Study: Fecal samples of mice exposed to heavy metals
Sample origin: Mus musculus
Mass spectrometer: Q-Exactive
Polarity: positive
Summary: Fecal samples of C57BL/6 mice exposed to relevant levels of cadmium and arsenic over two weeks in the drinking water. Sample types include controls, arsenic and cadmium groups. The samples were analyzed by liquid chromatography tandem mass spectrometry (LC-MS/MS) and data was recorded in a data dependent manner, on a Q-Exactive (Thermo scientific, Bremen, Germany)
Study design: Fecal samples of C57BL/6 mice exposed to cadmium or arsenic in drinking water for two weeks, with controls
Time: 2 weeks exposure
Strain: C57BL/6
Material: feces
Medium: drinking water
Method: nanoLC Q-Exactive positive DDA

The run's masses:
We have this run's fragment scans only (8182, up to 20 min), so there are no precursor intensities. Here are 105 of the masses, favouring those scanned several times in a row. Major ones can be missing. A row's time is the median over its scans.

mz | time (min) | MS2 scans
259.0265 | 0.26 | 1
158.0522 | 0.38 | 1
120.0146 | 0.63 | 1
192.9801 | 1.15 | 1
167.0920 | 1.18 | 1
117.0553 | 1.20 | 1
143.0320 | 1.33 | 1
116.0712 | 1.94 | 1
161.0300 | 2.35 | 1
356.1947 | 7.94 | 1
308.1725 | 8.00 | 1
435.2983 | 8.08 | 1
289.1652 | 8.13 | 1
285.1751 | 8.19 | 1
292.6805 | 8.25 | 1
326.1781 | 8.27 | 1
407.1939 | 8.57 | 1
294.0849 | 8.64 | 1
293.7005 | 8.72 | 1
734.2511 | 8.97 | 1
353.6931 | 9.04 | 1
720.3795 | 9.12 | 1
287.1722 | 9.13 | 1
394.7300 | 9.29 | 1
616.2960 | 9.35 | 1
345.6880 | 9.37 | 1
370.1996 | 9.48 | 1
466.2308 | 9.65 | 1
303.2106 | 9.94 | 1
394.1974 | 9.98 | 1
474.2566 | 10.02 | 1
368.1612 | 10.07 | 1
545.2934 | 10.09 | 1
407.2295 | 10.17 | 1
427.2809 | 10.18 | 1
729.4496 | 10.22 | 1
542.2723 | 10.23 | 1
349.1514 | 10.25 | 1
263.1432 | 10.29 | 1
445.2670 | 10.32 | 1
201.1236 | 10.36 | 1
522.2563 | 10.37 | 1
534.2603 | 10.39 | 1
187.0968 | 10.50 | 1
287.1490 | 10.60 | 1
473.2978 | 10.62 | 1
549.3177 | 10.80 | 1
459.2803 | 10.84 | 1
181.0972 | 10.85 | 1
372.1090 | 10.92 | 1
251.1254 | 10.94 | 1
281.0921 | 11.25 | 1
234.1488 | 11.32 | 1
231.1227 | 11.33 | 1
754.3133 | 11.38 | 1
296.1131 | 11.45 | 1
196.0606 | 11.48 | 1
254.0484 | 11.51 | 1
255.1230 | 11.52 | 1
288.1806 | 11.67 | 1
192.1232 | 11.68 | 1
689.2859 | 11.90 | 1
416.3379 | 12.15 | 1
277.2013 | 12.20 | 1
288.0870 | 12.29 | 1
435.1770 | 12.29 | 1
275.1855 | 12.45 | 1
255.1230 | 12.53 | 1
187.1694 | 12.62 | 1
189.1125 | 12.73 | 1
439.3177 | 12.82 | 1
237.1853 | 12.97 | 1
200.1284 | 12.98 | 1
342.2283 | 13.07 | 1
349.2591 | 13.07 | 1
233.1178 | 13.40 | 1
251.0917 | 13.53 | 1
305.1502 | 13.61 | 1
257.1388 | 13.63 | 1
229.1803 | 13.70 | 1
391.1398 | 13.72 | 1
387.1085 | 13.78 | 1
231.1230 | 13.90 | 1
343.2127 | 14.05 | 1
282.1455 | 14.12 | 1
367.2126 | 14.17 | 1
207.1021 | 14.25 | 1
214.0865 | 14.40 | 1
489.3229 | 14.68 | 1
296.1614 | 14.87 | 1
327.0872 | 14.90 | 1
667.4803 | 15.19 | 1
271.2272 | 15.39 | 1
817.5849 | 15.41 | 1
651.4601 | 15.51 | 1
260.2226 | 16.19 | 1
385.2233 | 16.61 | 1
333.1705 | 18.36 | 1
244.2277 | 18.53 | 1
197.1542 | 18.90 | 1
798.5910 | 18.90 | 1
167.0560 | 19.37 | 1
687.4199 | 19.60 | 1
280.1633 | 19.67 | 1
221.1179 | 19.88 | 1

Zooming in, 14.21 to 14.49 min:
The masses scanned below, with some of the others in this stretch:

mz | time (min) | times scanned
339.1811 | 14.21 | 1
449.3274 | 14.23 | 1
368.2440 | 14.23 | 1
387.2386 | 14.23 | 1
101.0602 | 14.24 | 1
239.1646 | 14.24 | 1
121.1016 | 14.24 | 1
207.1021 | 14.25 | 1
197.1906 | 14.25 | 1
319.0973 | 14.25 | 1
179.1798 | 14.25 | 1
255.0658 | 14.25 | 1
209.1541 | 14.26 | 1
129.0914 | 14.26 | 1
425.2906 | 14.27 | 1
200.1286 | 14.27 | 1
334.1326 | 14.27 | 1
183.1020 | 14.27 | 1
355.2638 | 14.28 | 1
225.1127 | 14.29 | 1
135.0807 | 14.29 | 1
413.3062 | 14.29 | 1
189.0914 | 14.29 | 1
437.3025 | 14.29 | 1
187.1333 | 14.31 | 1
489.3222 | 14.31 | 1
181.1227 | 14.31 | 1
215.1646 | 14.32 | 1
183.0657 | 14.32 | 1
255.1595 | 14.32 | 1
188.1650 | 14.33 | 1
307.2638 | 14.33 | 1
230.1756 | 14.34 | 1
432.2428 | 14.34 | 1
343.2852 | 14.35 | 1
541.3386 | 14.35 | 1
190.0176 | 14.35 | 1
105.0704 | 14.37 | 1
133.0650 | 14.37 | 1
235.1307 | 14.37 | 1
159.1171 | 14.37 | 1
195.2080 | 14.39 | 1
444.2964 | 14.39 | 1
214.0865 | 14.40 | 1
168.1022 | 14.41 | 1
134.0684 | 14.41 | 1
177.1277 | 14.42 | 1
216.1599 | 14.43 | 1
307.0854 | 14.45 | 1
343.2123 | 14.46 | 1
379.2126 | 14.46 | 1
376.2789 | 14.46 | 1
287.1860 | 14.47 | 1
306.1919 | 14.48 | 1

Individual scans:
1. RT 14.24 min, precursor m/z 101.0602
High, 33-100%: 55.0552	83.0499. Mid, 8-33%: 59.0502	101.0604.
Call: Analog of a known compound (Cc1cc(O)c(C)o1); mass difference -12.0000, -C. Formula C5H8O2, [M+H]+. The formula is firmer than the structure.
Peaks: 55.0552 C4H7+ loss of CH2O2 | 59.0502 C3H7O+ loss of C2H2O | 83.0499 C5H7O+ loss of H2O | 101.0604 C5H9O2+ precursor

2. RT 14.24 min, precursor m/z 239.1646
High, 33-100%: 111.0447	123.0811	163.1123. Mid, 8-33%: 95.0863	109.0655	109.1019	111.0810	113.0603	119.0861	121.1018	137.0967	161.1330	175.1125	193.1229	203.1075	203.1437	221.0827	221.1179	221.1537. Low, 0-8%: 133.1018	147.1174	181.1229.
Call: Composition C14H23O3+; not identified further. Estimated probability 1.00.
Peaks: 95.0863 C7H11+ loss of C7H12O3 | 109.0655 C7H9O+ loss of C7H14O2 | 109.1019 C8H13+ loss of C6H10O3 | 111.0447 C6H7O2+ loss of C8H16O | 111.0810 C7H11O+ loss of C7H12O2 | 113.0603 C6H9O2+ loss of C8H14O | 119.0861 C9H11+ loss of C5H12O3 | 121.1018 C9H13+ loss of C5H10O3 | 123.0811 C8H11O+ loss of C6H12O2 | 133.1018 C10H13+ loss of C4H10O3 | 137.0967 C9H13O+ loss of C5H10O2 | 147.1174 C11H15+ loss of C3H8O3 | 161.1330 C12H17+ loss of C2H6O3 | 163.1123 C11H15O+ loss of C3H8O2 | 175.1125 C12H15O+ | 181.1229 C11H17O2+ loss of C3H6O | 193.1229 C12H17O2+ loss of C2H6O | 203.1437 C14H19O+ loss of 2 H2O

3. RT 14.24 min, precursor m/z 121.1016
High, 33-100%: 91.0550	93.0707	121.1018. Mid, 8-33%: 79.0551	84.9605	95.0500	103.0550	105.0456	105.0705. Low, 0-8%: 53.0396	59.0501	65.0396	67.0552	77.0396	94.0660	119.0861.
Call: Composition C9H13+; not identified further. Estimated probability 1.00.
Peaks: 53.0396 C4H5+ loss of C5H8 | 67.0552 C5H7+ loss of C4H6 | 77.0396 C6H5+ loss of C3H8 | 79.0551 C6H7+ loss of C3H6 | 91.0550 C7H7+ loss of C2H6 | 93.0707 C7H9+ loss of C2H4 | 105.0705 C8H9+ loss of CH4 | 121.1018 C9H13+ precursor
Chance of each structure for C9H14O [M+H-H2O]+: 2-methylocta-3,5,7-trien-2-ol, C=CC=CC=CC(C)(C)O, p=6% | nona-3,5,7-trien-2-ol, CC=CC=CC=CC(C)O, p=6% | 2,6-dimethylhept-5-en-3-yn-2-ol, CC(C)=CC#CC(C)(C)O, p=4% | none of these, p=84%

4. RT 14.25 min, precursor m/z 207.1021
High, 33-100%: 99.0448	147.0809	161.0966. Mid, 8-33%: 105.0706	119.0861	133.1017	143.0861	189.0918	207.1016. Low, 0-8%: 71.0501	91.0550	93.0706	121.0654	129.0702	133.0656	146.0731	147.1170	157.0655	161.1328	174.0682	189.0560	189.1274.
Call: Composition C12H15O3+; not identified further. Estimated probability 1.00.
Peaks: 71.0501 C4H7O+ loss of C8H8O2 | 91.0550 C7H7+ loss of C5H8O3 | 99.0448 C5H7O2+ loss of C7H8O | 105.0706 C8H9+ loss of C4H6O3 | 119.0861 C9H11+ loss of C3H4O3 | 121.0654 C8H9O+ loss of C4H6O2 | 133.0656 C9H9O+ loss of C3H6O2 | 133.1017 C10H13+ loss of C2H2O3 | 143.0861 C11H11+ loss of CH2O2 + H2O | 147.0809 C10H11O+ loss of C2H4O2 | 157.0655 C11H9O+ | 161.0966 C11H13O+ loss of CH2O2 | 189.0918 C12H13O2+ loss of H2O | 207.1016 C12H15O3+ precursor

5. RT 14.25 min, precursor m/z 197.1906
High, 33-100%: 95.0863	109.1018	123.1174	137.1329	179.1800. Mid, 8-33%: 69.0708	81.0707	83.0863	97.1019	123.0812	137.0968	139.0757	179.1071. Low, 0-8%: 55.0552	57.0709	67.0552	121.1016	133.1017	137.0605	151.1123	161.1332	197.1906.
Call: Likely formula C13H24O ([M+H]+, ion C13H25O+). Estimated probability 0.96.
Peaks: 55.0552 C4H7+ loss of C9H18O | 57.0709 C4H9+ loss of C9H16O | 67.0552 C5H7+ loss of C8H18O | 69.0708 C5H9+ loss of C8H16O | 81.0707 C6H9+ loss of C7H16O | 83.0863 C6H11+ loss of C7H14O | 95.0863 C7H11+ loss of C6H14O | 97.1019 C7H13+ loss of C6H12O | 109.1018 C8H13+ loss of C5H12O | 123.1174 C9H15+ loss of C4H10O | 137.1329 C10H17+ loss of C3H8O | 179.1800 C13H23+ loss of H2O | 197.1906 C13H25O+ precursor
Chance of each structure for C13H24O [M+H]+: 4-(2,6,6-Trimethyl-1-cyclohexenyl)-2-butanol, CC1=C(CCC(C)O)C(C)(C)CCC1, p=10% | 2,6-dimethyl-2-(4-methylpent-4-enyl)oxane, C=C(C)CCCC1(C)CCCC(C)O1, p=6% | none of these, p=84%

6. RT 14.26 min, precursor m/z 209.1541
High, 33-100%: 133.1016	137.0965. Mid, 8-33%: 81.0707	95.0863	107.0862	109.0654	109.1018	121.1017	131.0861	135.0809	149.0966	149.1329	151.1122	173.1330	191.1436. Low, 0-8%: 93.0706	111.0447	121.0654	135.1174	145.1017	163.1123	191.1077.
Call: Composition C13H21O2+; not identified further. Estimated probability 1.00.
Peaks: 81.0707 C6H9+ loss of C7H12O2 | 93.0706 C7H9+ loss of C6H12O2 | 95.0863 C7H11+ loss of C6H10O2 | 107.0862 C8H11+ loss of C5H10O2 | 109.0654 C7H9O+ loss of C6H12O | 109.1018 C8H13+ loss of C5H8O2 | 111.0447 C6H7O2+ loss of C7H14 | 121.0654 C8H9O+ loss of C5H12O | 121.1017 C9H13+ loss of C4H8O2 | 131.0861 C10H11+ | 133.1016 C10H13+ loss of C3H8O2 | 135.0809 C9H11O+ loss of C4H10O | 135.1174 C10H15+ loss of C3H6O2 | 137.0965 C9H13O+ loss of C4H8O | 145.1017 C11H13+ | 149.0966 C10H13O+ loss of C3H8O | 149.1329 C11H17+ loss of C2H4O2 | 151.1122 C10H15O+ loss of C3H6O | 163.1123 C11H15O+ loss of C2H6O | 173.1330 C13H17+ loss of 2 H2O | 191.1436 C13H19O+ loss of H2O

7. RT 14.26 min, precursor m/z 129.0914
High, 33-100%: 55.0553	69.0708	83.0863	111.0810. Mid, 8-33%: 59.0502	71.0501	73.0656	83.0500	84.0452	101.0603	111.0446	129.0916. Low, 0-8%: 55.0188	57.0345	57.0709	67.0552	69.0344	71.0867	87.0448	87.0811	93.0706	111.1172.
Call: Likely formula C7H12O2 ([M+H]+, ion C7H13O2+). Estimated probability 0.90.
Peaks: 55.0188 C3H3O+ loss of C4H10O | 55.0553 C4H7+ loss of C3H6O2 | 57.0345 C3H5O+ loss of C4H8O | 57.0709 C4H9+ loss of C3H4O2 | 59.0502 C3H7O+ loss of C4H6O | 67.0552 C5H7+ loss of C2H6O2 | 69.0344 C4H5O+ loss of C3H8O | 69.0708 C5H9+ loss of C2H4O2 | 71.0501 C4H7O+ loss of C3H6O | 73.0656 C4H9O+ loss of C3H4O | 83.0500 C5H7O+ loss of C2H6O | 83.0863 C6H11+ loss of CH2O2 | 87.0448 C4H7O2+ loss of C3H6 | 87.0811 C5H11O+ loss of C2H2O | 93.0706 C7H9+ loss of 2 H2O | 101.0603 C5H9O2+ loss of C2H4 | 111.0810 C7H11O+ loss of H2O | 129.0916 C7H13O2+ precursor

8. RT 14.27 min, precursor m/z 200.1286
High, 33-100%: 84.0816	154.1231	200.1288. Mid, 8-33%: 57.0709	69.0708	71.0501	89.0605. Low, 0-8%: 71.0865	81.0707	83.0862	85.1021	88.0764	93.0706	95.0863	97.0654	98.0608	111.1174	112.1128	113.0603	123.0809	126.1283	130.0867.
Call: Composition C10H18NO3+; not identified further. Estimated probability 1.00.
Peaks: 57.0709 C4H9+ loss of C6H9NO3 | 69.0708 C5H9+ loss of C5H9NO3 | 71.0501 C4H7O+ loss of C6H11NO2 | 71.0865 C5H11+ loss of C5H7NO3 | 81.0707 C6H9+ loss of C4H9NO3 | 84.0816 C5H10N+ loss of C5H8O3 | 88.0764 C4H10NO+ loss of C6H8O2 | 89.0605 C4H9O2+ loss of C6H9NO | 95.0863 C7H11+ loss of C3H7NO3 | 98.0608 C5H8NO+ loss of C5H10O2 | 111.1174 C8H15+ loss of C2H3NO3 | 113.0603 C6H9O2+ loss of C4H9NO | 126.1283 C8H16N+ loss of C2H2O3 | 130.0867 C6H12NO2+ loss of C4H6O | 154.1231 C9H16NO+ loss of CH2O2 | 200.1288 C10H18NO3+ precursor
Chance of each structure for C10H17NO3 [M+H]+: CC(C)CC1=NC(C)(C(C)O)OC1=O, p=15% | none of these, p=85%

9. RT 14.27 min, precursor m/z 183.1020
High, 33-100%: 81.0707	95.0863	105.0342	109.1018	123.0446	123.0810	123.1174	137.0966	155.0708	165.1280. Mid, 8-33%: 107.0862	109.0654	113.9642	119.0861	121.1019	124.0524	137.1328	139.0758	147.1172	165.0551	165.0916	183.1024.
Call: Likely formula C10H14O3 ([M+H]+, ion C10H15O3+). Estimated probability 0.78.
Peaks: 81.0707 C6H9+ loss of C4H6O3 | 95.0863 C7H11+ loss of C3H4O3 | 105.0342 C7H5O+ | 107.0862 C8H11+ loss of C2H4O3 | 109.0654 C7H9O+ loss of C3H6O2 | 109.1018 C8H13+ loss of C2H2O3 | 119.0861 C9H11+ loss of CH2O2 + H2O | 121.1019 C9H13+ loss of CH2O3 | 123.0446 C7H7O2+ loss of C3H8O | 123.0810 C8H11O+ loss of C2H4O2 | 124.0524 C7H8O2+• | 137.0966 C9H13O+ loss of CH2O2 | 139.0758 C8H11O2+ loss of C2H4O | 155.0708 C8H11O3+ loss of C2H4 | 165.0916 C10H13O2+ loss of H2O | 183.1024 C10H15O3+ precursor

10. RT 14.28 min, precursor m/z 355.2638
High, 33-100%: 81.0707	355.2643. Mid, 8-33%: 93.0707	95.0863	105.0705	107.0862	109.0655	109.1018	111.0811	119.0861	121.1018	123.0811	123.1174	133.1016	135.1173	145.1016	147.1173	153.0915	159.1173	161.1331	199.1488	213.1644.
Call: Composition C24H35O2+; not identified further. Estimated probability 1.00.
Peaks: 81.0707 C6H9+ | 93.0707 C7H9+ | 95.0863 C7H11+ | 105.0705 C8H9+ | 107.0862 C8H11+ | 109.0655 C7H9O+ | 109.1018 C8H13+ | 111.0811 C7H11O+ | 119.0861 C9H11+ | 121.1018 C9H13+ | 123.0811 C8H11O+ | 123.1174 C9H15+ | 133.1016 C10H13+ | 135.1173 C10H15+ | 145.1016 C11H13+ | 147.1173 C11H15+ | 153.0915 C9H13O2+ | 159.1173 C12H15+ loss of C12H20O2 | 161.1331 C12H17+ loss of C12H18O2 | 199.1488 C15H19+ loss of C9H16O2 | 213.1644 C16H21+ loss of C8H14O2 | 355.2643 C24H35O2+ precursor

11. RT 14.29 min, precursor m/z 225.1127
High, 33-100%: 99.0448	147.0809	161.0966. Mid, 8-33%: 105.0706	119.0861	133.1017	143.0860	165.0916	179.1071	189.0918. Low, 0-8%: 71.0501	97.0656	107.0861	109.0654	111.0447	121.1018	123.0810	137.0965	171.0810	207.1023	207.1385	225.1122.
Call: Composition C12H17O4+; not identified further. Estimated probability 1.00.
Peaks: 71.0501 C4H7O+ loss of C8H10O3 | 97.0656 C6H9O+ loss of C6H8O3 | 99.0448 C5H7O2+ loss of C7H10O2 | 105.0706 C8H9+ loss of C4H8O4 | 107.0861 C8H11+ loss of C4H6O4 | 109.0654 C7H9O+ loss of C5H8O3 | 111.0447 C6H7O2+ loss of C6H10O2 | 119.0861 C9H11+ loss of C3H6O4 | 121.1018 C9H13+ loss of C3H4O4 | 123.0810 C8H11O+ loss of C4H6O3 | 133.1017 C10H13+ loss of C2H4O4 | 137.0965 C9H13O+ loss of C3H4O3 | 143.0860 C11H11+ | 147.0809 C10H11O+ loss of C2H6O3 | 161.0966 C11H13O+ loss of CH2O2 + H2O | 165.0916 C10H13O2+ loss of C2H4O2 | 171.0810 C12H11O+ loss of 3 H2O | 179.1071 C11H15O2+ loss of CH2O2 | 189.0918 C12H13O2+ loss of 2 H2O | 207.1023 C12H15O3+ loss of H2O | 225.1122 C12H17O4+ precursor

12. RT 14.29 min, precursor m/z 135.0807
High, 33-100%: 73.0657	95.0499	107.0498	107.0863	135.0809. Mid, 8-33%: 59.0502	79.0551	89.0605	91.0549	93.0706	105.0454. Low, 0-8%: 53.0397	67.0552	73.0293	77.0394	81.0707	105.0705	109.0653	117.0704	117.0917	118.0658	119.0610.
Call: Composition C9H11O+; not identified further. Estimated probability 1.00.
Peaks: 59.0502 C3H7O+ loss of C6H4 | 77.0394 C6H5+ loss of C3H6O | 79.0551 C6H7+ loss of C3H4O | 91.0549 C7H7+ loss of C2H4O | 93.0706 C7H9+ loss of C2H2O | 95.0499 C6H7O+ loss of C3H4 | 107.0498 C7H7O+ loss of C2H4 | 107.0863 C8H11+ loss of CO | 135.0809 C9H11O+ precursor

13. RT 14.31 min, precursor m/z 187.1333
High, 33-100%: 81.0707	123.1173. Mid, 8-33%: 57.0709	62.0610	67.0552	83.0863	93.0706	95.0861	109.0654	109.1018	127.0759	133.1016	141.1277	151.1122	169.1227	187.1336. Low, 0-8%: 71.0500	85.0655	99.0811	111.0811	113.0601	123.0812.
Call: Likely formula C10H18O3 ([M+H]+, ion C10H19O3+). Estimated probability 0.97.
Peaks: 57.0709 C4H9+ loss of C6H10O3 | 67.0552 C5H7+ loss of C5H12O3 | 71.0500 C4H7O+ loss of C6H12O2 | 81.0707 C6H9+ loss of C4H10O3 | 83.0863 C6H11+ loss of C4H8O3 | 85.0655 C5H9O+ loss of C5H10O2 | 93.0706 C7H9+ | 95.0861 C7H11+ loss of C3H8O3 | 99.0811 C6H11O+ loss of C4H8O2 | 109.0654 C7H9O+ | 109.1018 C8H13+ loss of C2H6O3 | 111.0811 C7H11O+ loss of C3H8O2 | 113.0601 C6H9O2+ loss of C4H10O | 123.0812 C8H11O+ | 123.1173 C9H15+ loss of CH2O2 + H2O | 127.0759 C7H11O2+ loss of C3H8O | 133.1016 C10H13+ loss of 3 H2O | 141.1277 C9H17O+ loss of CH2O2 | 151.1122 C10H15O+ loss of 2 H2O | 169.1227 C10H17O2+ loss of H2O | 187.1336 C10H19O3+ precursor

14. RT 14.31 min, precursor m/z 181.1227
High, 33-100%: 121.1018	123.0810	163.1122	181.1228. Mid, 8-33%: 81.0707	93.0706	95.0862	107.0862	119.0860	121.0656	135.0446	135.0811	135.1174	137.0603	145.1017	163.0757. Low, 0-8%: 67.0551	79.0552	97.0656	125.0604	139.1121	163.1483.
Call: Composition C11H17O2+; not identified further. Estimated probability 1.00.
Peaks: 67.0551 C5H7+ loss of C6H10O2 | 79.0552 C6H7+ loss of C5H10O2 | 81.0707 C6H9+ loss of C5H8O2 | 93.0706 C7H9+ loss of C4H8O2 | 95.0862 C7H11+ loss of C4H6O2 | 97.0656 C6H9O+ loss of C5H8O | 107.0862 C8H11+ loss of C3H6O2 | 119.0860 C9H11+ loss of C2H6O2 | 121.0656 C8H9O+ loss of C3H8O | 121.1018 C9H13+ loss of C2H4O2 | 123.0810 C8H11O+ loss of C3H6O | 125.0604 C7H9O2+ loss of C4H8 | 135.0811 C9H11O+ loss of C2H6O | 135.1174 C10H15+ loss of CH2O2 | 137.0603 C8H9O2+ loss of C3H8 | 139.1121 C9H15O+ loss of C2H2O | 145.1017 C11H13+ loss of 2 H2O | 163.1122 C11H15O+ loss of H2O | 181.1228 C11H17O2+ precursor

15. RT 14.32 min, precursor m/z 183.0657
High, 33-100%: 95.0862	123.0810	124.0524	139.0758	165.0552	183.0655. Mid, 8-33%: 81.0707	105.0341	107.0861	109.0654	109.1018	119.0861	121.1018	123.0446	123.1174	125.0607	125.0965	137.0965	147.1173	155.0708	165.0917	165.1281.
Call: Composition C9H11O4+; not identified further. Estimated probability 1.00.
Peaks: 81.0707 C6H9+ loss of C3H2O4 | 95.0862 C7H11+ loss of C2O4 | 105.0341 C7H5O+ loss of C2H6O3 | 109.0654 C7H9O+ loss of C2H2O3 | 123.0446 C7H7O2+ loss of C2H4O2 | 124.0524 C7H8O2+• | 125.0607 C7H9O2+ loss of C2H2O2 | 139.0758 C8H11O2+ loss of CO2 | 155.0708 C8H11O3+ loss of CO | 165.0552 C9H9O3+ loss of H2O | 183.0655 C9H11O4+ precursor
Chance of each structure for C9H10O4 [M+H]+: 3,5-dimethoxybenzoic acid, COc1cc(OC)cc(C(=O)O)c1, p=25% | none of these, p=75%

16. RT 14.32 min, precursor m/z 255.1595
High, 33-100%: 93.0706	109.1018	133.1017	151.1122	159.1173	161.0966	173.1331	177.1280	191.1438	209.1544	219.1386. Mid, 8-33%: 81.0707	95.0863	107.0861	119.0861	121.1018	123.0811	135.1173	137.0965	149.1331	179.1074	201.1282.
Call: Likely formula C14H22O4 ([M+H]+, ion C14H23O4+). Estimated probability 0.86.
Peaks: 81.0707 C6H9+ loss of C8H14O4 | 93.0706 C7H9+ loss of C7H14O4 | 95.0863 C7H11+ loss of C7H12O4 | 107.0861 C8H11+ loss of C6H12O4 | 109.1018 C8H13+ loss of C6H10O4 | 119.0861 C9H11+ loss of C5H12O4 | 121.1018 C9H13+ loss of C5H10O4 | 123.0811 C8H11O+ loss of C6H12O3 | 133.1017 C10H13+ loss of C4H10O4 | 135.1173 C10H15+ loss of C4H8O4 | 137.0965 C9H13O+ loss of C5H10O3 | 149.1331 C11H17+ loss of C3H6O4 | 151.1122 C10H15O+ loss of C4H8O3 | 159.1173 C12H15+ | 161.0966 C11H13O+ | 173.1331 C13H17+ | 177.1280 C12H17O+ loss of C2H6O3 | 179.1074 C11H15O2+ loss of C3H8O2 | 191.1438 C13H19O+ loss of CH2O2 + H2O | 201.1282 C14H17O+ loss of 3 H2O | 209.1544 C13H21O2+ loss of CH2O2 | 219.1386 C14H19O2+ loss of 2 H2O

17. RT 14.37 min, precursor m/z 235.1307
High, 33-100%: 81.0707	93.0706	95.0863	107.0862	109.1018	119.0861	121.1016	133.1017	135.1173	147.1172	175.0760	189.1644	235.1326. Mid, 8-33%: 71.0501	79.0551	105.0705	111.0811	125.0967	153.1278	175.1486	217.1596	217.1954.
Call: Composition C12H20NaO3+; not identified further. This ion alone may not settle the call. Estimated probability 0.95.
Peaks: 71.0501 C4H7O+ loss of C8H13NaO2 | 79.0551 C6H7+ loss of C6H13NaO3 | 81.0707 C6H9+ loss of C6H11NaO3 | 93.0706 C7H9+ loss of C5H11NaO3 | 95.0863 C7H11+ loss of C5H9NaO3 | 105.0705 C8H9+ | 107.0862 C8H11+ loss of C4H9NaO3 | 109.1018 C8H13+ loss of C4H7NaO3 | 111.0811 C7H11O+ loss of C5H9NaO2 | 119.0861 C9H11+ | 121.1016 C9H13+ loss of C3H7NaO3 | 125.0967 C8H13O+ loss of C4H7NaO2 | 133.1017 C10H13+ | 135.1173 C10H15+ loss of C2H5NaO3 | 147.1172 C11H15+ | 153.1278 C10H17O+ loss of C2H3NaO2 | 235.1326 C12H20NaO3+ precursor

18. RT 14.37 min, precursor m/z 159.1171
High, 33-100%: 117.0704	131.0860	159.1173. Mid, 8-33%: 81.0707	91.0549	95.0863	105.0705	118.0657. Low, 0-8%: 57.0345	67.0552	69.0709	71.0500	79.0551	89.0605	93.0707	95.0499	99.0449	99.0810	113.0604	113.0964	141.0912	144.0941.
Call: Composition C12H15+; not identified further. Estimated probability 0.97.
Peaks: 67.0552 C5H7+ loss of C7H8 | 79.0551 C6H7+ loss of C6H8 | 81.0707 C6H9+ loss of C6H6 | 91.0549 C7H7+ loss of C5H8 | 95.0863 C7H11+ loss of C5H4 | 105.0705 C8H9+ loss of C4H6 | 117.0704 C9H9+ loss of C3H6 | 131.0860 C10H11+ loss of C2H4 | 159.1173 C12H15+ precursor

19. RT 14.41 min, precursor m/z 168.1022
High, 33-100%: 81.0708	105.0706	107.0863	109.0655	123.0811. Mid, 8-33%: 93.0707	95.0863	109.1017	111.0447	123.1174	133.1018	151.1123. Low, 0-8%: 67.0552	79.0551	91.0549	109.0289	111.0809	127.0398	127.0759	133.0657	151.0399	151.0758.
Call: Composition C9H14NO2+; not identified further. Estimated probability 1.00.
Peaks: 67.0552 C5H7+ loss of C4H7NO2 | 79.0551 C6H7+ loss of C3H7NO2 | 81.0708 C6H9+ loss of C3H5NO2 | 91.0549 C7H7+ loss of C2H7NO2 | 93.0707 C7H9+ loss of C2H5NO2 | 95.0863 C7H11+ loss of C2H3NO2 | 105.0706 C8H9+ loss of CH5NO2 | 107.0863 C8H11+ loss of CH3NO2 | 109.0289 C6H5O2+ loss of C3H9N | 109.0655 C7H9O+ loss of C2H5NO | 109.1017 C8H13+ loss of CHNO2 | 111.0447 C6H7O2+ loss of C3H7N | 111.0809 C7H11O+ loss of C2H3NO | 123.0811 C8H11O+ loss of CH3NO | 127.0759 C7H11O2+ loss of C2H3N | 133.0657 C9H9O+ loss of H2O + NH3 | 151.0758 C9H11O2+ loss of NH3
Chance of each structure: Azaspirodecanedione, O=C1CC2(CCCC2)CC(=O)N1 as [M+H]+, p=8% | Hydrocinnamic acid, O=C(O)CCc1ccccc1 as [M+NH4]+, p=6% | 2,5-Dihydrophenylalanine, NC(CC1=CCC=CC1)C(=O)O as [M+H]+, p=3% | none of these, p=83%

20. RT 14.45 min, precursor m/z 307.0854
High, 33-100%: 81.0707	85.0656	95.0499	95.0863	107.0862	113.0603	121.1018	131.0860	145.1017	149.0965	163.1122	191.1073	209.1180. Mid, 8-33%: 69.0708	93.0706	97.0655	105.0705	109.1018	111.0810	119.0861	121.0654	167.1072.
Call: Tentative composition C12H19O7S+. Estimated probability 0.55.
Peaks: 69.0708 C5H9+ | 81.0707 C6H9+ | 85.0656 C5H9O+ | 93.0706 C7H9+ | 95.0499 C6H7O+ | 95.0863 C7H11+ | 97.0655 C6H9O+ | 105.0705 C8H9+ | 107.0862 C8H11+ loss of C4H8O7S | 109.1018 C8H13+ loss of C4H6O7S | 111.0810 C7H11O+ loss of C5H8O6S | 113.0603 C6H9O2+ loss of C6H10O5S | 119.0861 C9H11+ loss of C3H8O7S | 121.0654 C8H9O+ loss of C4H10O6S | 121.1018 C9H13+ loss of C3H6O7S | 131.0860 C10H11+ | 145.1017 C11H13+ | 149.0965 C10H13O+ loss of C2H6O6S | 163.1122 C11H15O+ loss of CH4O6S | 167.1072 C10H15O2+ loss of C2H4O5S | 209.1180 C12H17O3+ loss of H2O4S
Chance of each structure for C12H18O7S [M+H]+: Sulfo jasmonate, O=C(O)CC1CCC(=O)C1CC=CCCOS(=O)(=O)O, p=24% | CC(C=CCC1C(=O)CCC1CC(=O)O)OS(=O)(=O)O, p=6% | none of these, p=70%

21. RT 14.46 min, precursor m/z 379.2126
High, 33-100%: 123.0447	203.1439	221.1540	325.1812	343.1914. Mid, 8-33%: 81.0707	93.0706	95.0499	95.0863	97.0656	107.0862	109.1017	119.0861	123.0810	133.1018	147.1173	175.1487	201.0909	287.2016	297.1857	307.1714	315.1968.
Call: Likely formula C21H30O6 ([M+H]+, ion C21H31O6+). Estimated probability 0.93.
Peaks: 81.0707 C6H9+ | 93.0706 C7H9+ | 95.0499 C6H7O+ | 95.0863 C7H11+ | 97.0656 C6H9O+ | 107.0862 C8H11+ | 109.1017 C8H13+ | 119.0861 C9H11+ | 123.0447 C7H7O2+ | 123.0810 C8H11O+ | 133.1018 C10H13+ | 147.1173 C11H15+ | 175.1487 C13H19+ | 203.1439 C14H19O+ loss of C7H12O5 | 221.1540 C14H21O2+ loss of C7H10O4 | 287.2016 C19H27O2+ loss of C2H4O4 | 297.1857 C20H25O2+ | 307.1714 C21H23O2+ | 315.1968 C20H27O3+ loss of CH2O2 + H2O | 325.1812 C21H25O3+ loss of 3 H2O | 343.1914 C21H27O4+ loss of 2 H2O

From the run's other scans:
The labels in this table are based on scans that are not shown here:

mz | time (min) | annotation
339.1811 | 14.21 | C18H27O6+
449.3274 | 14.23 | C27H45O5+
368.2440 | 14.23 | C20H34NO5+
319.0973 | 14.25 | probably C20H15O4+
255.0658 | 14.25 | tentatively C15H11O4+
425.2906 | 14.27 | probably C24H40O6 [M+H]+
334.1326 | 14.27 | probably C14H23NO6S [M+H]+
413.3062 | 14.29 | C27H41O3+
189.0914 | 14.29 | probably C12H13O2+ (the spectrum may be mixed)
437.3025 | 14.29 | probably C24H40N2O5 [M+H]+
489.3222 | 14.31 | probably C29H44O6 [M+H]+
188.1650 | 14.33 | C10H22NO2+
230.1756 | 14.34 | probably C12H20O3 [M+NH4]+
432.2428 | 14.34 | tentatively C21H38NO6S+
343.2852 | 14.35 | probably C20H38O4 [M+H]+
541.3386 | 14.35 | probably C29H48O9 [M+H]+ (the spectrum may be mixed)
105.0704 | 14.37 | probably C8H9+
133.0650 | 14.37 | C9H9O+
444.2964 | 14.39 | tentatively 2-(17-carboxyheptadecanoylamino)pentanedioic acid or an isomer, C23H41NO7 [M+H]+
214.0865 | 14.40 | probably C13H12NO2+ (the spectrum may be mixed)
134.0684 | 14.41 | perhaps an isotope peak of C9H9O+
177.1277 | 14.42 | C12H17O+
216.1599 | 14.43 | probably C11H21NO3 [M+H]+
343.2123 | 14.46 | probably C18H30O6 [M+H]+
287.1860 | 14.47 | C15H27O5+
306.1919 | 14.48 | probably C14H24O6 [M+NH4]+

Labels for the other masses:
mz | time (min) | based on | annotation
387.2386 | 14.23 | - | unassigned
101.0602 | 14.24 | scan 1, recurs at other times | probably C5H8O2 [M+H]+ (perhaps background, or a peak's tail)
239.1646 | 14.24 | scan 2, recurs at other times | C14H23O3+ (perhaps background, or a peak's tail)
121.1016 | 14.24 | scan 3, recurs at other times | C9H13+ (perhaps background, or a peak's tail)
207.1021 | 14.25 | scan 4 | C12H15O3+
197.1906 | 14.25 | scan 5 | probably C13H24O [M+H]+
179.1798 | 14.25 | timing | probably [M+H-H2O]+ of the molecule that gives 197.1906 (C13H24O)
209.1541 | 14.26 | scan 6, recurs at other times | C13H21O2+ (perhaps background, or a peak's tail)
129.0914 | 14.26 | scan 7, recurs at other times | probably C7H12O2 [M+H]+ (perhaps background, or a peak's tail)
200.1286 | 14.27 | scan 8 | C10H18NO3+
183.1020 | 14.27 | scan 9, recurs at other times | probably C10H14O3 [M+H]+ (perhaps background, or a peak's tail)
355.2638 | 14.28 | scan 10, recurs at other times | C24H35O2+ (perhaps background, or a peak's tail)
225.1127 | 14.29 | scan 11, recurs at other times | C12H17O4+ (perhaps background, or a peak's tail)
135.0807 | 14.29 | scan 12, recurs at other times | C9H11O+ (perhaps background, or a peak's tail)
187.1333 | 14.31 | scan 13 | probably C10H18O3 [M+H]+
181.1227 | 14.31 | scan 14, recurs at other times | C11H17O2+ (perhaps background, or a peak's tail)
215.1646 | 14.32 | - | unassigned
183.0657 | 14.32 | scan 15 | C9H11O4+
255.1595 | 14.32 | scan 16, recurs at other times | probably C14H22O4 [M+H]+ (perhaps background, or a peak's tail)
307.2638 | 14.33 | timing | probably [M+H-2H2O]+ of the molecule that gives 343.2852 (C20H38O4)
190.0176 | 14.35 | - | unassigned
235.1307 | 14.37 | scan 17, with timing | probably [M+Na]+ of the molecule that gives 230.1756 (C12H20O3)
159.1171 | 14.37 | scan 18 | C12H15+
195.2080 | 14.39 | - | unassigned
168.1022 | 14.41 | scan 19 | C9H14NO2+
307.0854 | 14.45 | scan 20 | tentatively C12H19O7S+
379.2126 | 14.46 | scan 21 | probably C21H30O6 [M+H]+
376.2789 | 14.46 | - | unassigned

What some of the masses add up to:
- At 14.25 min, 2 masses probably come from one molecule, C13H24O: 197.1906 [M+H]+ and 179.1798 [M+H-H2O]+.
- At 14.34 min, 2 masses probably come from one molecule, C12H20O3: 230.1756 [M+NH4]+ and 235.1307 [M+Na]+.
- At 14.35 min, 2 masses probably come from one molecule, C20H38O4: 343.2852 [M+H]+ and 307.2638 [M+H-2H2O]+.